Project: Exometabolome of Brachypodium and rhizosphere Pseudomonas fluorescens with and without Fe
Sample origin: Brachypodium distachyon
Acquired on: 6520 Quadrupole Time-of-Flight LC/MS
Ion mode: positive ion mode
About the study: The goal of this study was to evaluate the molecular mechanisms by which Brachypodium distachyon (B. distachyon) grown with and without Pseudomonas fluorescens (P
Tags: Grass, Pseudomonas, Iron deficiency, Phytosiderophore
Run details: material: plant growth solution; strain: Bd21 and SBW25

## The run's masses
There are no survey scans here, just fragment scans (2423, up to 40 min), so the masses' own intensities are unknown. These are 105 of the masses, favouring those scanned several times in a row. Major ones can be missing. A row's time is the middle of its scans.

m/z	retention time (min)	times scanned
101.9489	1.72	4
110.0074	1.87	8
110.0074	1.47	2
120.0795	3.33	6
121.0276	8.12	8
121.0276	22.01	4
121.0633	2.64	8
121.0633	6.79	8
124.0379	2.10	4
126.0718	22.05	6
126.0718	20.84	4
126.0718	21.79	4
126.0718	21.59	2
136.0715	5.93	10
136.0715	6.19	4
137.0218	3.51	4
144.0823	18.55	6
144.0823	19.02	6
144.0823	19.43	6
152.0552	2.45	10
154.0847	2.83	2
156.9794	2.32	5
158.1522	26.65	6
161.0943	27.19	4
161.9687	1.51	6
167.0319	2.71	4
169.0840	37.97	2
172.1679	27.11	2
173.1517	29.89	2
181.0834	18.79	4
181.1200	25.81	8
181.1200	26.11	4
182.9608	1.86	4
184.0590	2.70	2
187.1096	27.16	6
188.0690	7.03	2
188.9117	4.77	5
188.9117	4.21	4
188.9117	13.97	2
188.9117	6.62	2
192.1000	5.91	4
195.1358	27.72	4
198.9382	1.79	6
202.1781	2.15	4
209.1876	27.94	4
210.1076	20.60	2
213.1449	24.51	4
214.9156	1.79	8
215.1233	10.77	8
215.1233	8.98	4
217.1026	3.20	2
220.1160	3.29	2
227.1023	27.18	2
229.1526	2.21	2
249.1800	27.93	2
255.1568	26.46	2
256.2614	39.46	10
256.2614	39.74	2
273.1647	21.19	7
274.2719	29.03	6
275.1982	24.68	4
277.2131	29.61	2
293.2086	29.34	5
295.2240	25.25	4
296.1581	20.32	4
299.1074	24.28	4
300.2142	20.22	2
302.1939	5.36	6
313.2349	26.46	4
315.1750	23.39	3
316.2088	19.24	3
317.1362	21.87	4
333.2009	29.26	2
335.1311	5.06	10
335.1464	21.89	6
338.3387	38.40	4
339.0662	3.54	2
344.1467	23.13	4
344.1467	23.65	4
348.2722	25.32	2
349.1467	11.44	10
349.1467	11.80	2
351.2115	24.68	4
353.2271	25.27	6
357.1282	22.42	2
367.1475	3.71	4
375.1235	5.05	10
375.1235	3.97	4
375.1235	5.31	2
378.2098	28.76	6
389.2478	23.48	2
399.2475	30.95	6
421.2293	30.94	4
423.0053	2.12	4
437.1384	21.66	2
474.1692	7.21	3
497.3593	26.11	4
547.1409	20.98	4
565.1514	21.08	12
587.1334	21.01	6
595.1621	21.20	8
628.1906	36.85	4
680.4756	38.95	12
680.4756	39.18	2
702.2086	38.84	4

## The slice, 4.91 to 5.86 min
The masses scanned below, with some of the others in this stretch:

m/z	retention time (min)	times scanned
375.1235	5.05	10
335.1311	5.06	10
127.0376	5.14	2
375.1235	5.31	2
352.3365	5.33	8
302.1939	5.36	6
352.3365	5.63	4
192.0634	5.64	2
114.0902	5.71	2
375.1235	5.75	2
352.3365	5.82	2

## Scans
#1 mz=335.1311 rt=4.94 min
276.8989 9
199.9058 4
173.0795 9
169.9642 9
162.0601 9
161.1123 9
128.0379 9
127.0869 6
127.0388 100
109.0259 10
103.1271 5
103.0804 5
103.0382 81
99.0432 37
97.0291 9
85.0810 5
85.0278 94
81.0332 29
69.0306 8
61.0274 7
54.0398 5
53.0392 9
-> Ion C14H23O9+, likely [M+H]+ of C14H22O9; structure open.
Peak formulas, by exact mass: 173.0795 C8H13O4+ | 127.0388 C6H7O3+ | 103.0382 C4H7O3+ | 99.0432 C5H7O2+ | 85.0278 C4H5O2+ | 81.0332 C5H5O+ | 61.0274 C2H5O2+ | 53.0392 C4H5+

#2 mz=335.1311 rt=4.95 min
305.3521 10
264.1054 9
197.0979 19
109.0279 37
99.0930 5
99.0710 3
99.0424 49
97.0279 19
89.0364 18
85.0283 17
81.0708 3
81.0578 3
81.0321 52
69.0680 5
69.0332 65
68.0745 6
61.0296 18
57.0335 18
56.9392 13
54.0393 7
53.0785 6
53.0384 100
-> Tentative composition C14H23O9+.
Peak formulas, by exact mass: 109.0279 C6H5O2+ | 99.0424 C5H7O2+ | 97.0279 C5H5O2+ | 85.0283 C4H5O2+ | 81.0321 C5H5O+ | 69.0332 C4H5O+ | 57.0335 C3H5O+ | 53.0384 C4H5+

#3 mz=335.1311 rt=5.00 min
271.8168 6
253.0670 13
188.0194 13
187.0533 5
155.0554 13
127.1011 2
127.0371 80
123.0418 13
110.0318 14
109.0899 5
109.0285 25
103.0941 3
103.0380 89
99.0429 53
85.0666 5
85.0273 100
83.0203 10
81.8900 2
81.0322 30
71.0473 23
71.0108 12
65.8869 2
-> Ion C14H23O9+, likely [M+H]+ of C14H22O9; structure open.
Peak formulas, by exact mass: 253.0670 C12H13O6+ | 127.0371 C6H7O3+ | 109.0285 C6H5O2+ | 103.0380 C4H7O3+ | 99.0429 C5H7O2+ | 85.0273 C4H5O2+ | 81.0322 C5H5O+

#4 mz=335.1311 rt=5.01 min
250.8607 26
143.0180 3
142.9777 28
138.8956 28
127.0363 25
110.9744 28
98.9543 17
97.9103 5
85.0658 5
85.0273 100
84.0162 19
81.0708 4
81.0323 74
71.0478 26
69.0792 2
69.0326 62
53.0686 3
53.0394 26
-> Tentative composition C14H23O9+.
Peak formulas, by exact mass: 85.0273 C4H5O2+ | 81.0323 C5H5O+ | 71.0478 C4H7O+ | 69.0326 C4H5O+

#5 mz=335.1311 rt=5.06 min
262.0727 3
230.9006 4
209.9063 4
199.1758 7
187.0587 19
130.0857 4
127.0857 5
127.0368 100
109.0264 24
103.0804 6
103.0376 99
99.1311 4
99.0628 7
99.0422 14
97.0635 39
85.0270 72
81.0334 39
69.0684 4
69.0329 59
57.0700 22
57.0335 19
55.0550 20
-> Ion C14H23O9+, likely [M+H]+ of C14H22O9; structure open.
Peak formulas, by exact mass: 187.0587 C8H11O5+ | 103.0376 C4H7O3+ | 99.0422 C5H7O2+ | 97.0635 C6H9O+ | 85.0270 C4H5O2+ | 81.0334 C5H5O+ | 69.0684 C5H9+ | 69.0329 C4H5O+ | 57.0700 C4H9+ | 57.0335 C3H5O+

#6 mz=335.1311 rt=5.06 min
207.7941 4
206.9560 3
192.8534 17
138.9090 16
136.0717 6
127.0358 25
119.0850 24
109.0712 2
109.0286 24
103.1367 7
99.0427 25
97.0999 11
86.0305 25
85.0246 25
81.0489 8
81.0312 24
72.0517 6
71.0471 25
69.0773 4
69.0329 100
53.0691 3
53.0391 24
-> Tentative composition C14H23O9+.
Candidates for C14H22O9 [M+H]+, with the chance of each: COC1OC(COC(C)=O)C(OC(C)=O)C(OC(C)=O)C1OC 0.08 | COC1C(COC(C)=O)OC(OC(C)=O)C(OC)C1OC(C)=O 0.06 | COCC1OC(OC(C)=O)C(OC)C(OC(C)=O)C1OC(C)=O 0.04 | COCC1OC(OC)C(OC(C)=O)C(OC(C)=O)C1OC(C)=O 0.04 | none of these 0.78
Peak formulas, by exact mass: 119.0850 C9H11+ | 99.0427 C5H7O2+ | 97.0999 C7H13+ | 69.0329 C4H5O+ | 53.0391 C4H5+

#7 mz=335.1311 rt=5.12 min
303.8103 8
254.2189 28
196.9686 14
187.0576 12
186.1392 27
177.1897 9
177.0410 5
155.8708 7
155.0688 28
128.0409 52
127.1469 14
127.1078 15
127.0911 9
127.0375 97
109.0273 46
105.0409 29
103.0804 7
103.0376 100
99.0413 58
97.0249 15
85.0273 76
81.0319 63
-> Ion C14H23O9+, likely [M+H]+ of C14H22O9; structure open.
Peak formulas, by exact mass: 187.0576 C8H11O5+ | 155.0688 C8H11O3+ | 127.1469 C9H19+ | 127.0375 C6H7O3+ | 109.0273 C6H5O2+ | 103.0376 C4H7O3+ | 85.0273 C4H5O2+ | 81.0319 C5H5O+

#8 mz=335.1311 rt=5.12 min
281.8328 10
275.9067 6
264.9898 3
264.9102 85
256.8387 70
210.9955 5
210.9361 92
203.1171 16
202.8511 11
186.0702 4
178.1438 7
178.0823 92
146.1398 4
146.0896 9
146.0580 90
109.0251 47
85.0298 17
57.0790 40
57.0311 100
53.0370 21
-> Tentative composition C14H23O9+. This scan alone may not settle the call. Some main peaks are unassigned, so the spectrum may be mixed.

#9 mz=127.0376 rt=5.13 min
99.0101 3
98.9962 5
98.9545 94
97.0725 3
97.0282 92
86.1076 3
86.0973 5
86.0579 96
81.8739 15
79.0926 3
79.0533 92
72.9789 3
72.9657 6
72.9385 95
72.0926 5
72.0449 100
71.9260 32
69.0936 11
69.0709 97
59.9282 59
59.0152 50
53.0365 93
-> Composition C6H7O3+; not identified further. This scan alone may not settle the call. Some main peaks are unassigned, so the spectrum may be mixed.

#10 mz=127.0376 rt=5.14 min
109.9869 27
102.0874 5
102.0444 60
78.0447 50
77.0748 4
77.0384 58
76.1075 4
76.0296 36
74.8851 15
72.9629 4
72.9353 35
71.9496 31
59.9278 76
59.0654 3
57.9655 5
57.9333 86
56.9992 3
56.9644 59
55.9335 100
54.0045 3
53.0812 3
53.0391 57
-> Composition C6H7O3+; not identified further. This scan alone may not settle the call. Some main peaks are unassigned, so the spectrum may be mixed.

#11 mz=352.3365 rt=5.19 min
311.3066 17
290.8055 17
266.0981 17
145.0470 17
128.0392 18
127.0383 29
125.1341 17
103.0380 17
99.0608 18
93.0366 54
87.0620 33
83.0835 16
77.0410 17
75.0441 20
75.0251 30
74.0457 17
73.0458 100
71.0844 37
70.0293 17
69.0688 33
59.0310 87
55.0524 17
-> Small ions: 127.0383 C6H7O3+, 103.0380 C4H7O3+, 75.0441 C3H7O2+, 71.0844 C5H11+, 69.0688 C5H9+. No formula scored well. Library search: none.

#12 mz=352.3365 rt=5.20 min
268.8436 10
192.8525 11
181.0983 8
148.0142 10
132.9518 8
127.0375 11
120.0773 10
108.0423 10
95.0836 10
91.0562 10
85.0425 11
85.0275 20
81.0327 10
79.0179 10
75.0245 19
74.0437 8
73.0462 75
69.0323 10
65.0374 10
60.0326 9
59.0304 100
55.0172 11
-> Small ions: 85.0275 C4H5O2+, 79.0179 C5H3O+, 65.0374 C5H5+, 55.0172 C3H3O+. No formula scored well. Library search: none.

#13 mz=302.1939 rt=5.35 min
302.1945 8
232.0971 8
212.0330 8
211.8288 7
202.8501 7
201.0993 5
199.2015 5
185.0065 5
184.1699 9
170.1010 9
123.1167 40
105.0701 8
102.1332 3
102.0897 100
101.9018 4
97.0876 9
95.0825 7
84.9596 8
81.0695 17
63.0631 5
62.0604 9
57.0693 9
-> Ion C15H28NO5+, likely [M+H]+ of C15H27NO5; structure open.
Peak formulas, by exact mass: 302.1945 C15H28NO5+ (precursor) | 123.1167 C9H15+ | 102.0897 C5H12NO+ | 81.0695 C6H9+ | 62.0604 C2H8NO+ | 57.0693 C4H9+

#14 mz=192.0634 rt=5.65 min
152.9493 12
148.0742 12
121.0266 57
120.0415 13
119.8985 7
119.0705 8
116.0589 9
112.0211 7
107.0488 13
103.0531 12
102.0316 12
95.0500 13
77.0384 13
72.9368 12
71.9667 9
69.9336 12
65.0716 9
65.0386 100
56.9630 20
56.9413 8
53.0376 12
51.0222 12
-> Ion C10H10NO3+, likely [M+H]+ of C10H9NO3; structure open.
Peak formulas, by exact mass: 148.0742 C9H10NO+ (CO2 lost) | 121.0266 C7H5O2+ (C3H5NO lost) | 107.0488 C7H7O+ (C3H3NO2 lost) | 103.0531 C8H7+ (C2H3NO3 lost) | 77.0384 C6H5+ | 65.0386 C5H5+ | 53.0376 C4H5+ | 51.0222 C4H3+

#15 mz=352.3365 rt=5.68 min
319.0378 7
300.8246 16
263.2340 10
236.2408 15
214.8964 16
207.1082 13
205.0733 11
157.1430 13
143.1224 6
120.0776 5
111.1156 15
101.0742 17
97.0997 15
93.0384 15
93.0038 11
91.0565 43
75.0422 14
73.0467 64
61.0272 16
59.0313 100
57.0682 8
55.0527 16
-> Small ions: 111.1156 C8H15+, 97.0997 C7H13+, 61.0272 C2H5O2+, 55.0527 C4H7+. No formula scored well. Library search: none.

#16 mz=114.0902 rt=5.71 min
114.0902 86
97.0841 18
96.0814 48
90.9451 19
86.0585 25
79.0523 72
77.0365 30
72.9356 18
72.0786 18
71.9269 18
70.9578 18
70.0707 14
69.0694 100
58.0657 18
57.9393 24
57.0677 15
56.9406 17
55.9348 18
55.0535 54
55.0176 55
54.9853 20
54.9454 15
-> Composition C6H12NO+; not identified further. This scan alone may not settle the call.

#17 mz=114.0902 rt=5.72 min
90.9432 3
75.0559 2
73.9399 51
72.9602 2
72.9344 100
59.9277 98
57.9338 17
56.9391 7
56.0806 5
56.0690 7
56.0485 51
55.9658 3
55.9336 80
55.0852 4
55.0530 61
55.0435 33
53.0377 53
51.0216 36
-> Ion C6H12NO+, likely [M+H]+ of C6H11NO; structure open. Some main peaks are unassigned, so the spectrum may be mixed.

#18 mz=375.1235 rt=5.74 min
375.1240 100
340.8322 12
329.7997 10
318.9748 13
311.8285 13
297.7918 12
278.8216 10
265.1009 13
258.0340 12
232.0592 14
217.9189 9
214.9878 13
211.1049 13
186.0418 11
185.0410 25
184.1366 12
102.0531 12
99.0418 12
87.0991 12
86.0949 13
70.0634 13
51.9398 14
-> Small ions: 102.0531 C4H8NO2+, 86.0949 C5H12N+. Commonly read as 86.0949 (leucine or isoleucine immonium), though other structures fit. No formula scored well. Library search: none.

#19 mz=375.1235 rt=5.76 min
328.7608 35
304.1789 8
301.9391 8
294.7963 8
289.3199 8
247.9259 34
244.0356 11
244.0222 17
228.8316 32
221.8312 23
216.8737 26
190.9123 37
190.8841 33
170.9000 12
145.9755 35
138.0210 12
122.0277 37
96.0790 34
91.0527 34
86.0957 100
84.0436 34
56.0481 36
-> Small ions: 91.0527 C7H7+, 86.0957 C5H12N+, 84.0436 C4H6NO+, 56.0481 C3H6N+. Commonly read as 91.0527 (benzyl or tropylium), 86.0957 (leucine or isoleucine immonium), 84.0436 (glutamate or glutamine fragment), though other structures fit. No formula scored well. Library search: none.

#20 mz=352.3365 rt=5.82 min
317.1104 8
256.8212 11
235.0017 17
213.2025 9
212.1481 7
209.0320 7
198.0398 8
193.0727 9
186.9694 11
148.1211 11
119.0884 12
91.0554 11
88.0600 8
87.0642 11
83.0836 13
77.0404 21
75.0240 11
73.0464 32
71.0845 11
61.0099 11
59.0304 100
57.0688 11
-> Small ions: 71.0845 C5H11+, 57.0688 C4H9+. No formula scored well. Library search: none.

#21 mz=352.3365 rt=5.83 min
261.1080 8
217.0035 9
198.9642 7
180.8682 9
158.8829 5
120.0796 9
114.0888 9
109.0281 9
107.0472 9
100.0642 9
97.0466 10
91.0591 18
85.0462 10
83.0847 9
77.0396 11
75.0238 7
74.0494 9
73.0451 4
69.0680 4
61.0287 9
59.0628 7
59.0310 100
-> Small ions: 120.0796 C8H10N+, 109.0281 C6H5O2+, 83.0847 C6H11+, 61.0287 C2H5O2+. No formula scored well. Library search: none.

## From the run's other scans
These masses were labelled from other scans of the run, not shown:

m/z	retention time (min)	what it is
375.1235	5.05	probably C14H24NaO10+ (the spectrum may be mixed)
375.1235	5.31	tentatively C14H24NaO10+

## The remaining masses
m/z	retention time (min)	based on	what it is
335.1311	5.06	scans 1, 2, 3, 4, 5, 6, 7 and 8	probably C14H22O9 [M+H]+
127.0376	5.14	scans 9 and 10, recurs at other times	probably C6H7O3+ (the spectrum may be mixed) (perhaps background, or a peak's tail)
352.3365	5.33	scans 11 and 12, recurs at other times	unassigned (perhaps background, or a peak's tail)
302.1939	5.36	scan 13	probably C15H27NO5 [M+H]+
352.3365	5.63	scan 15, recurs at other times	unassigned (perhaps background, or a peak's tail)
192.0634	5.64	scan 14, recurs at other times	probably C10H9NO3 [M+H]+ (perhaps background, or a peak's tail)
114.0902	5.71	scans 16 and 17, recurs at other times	probably C6H11NO [M+H]+ (the spectrum may be mixed) (perhaps background, or a peak's tail)
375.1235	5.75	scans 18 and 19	unassigned
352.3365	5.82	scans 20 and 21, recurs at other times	unassigned (perhaps background, or a peak's tail)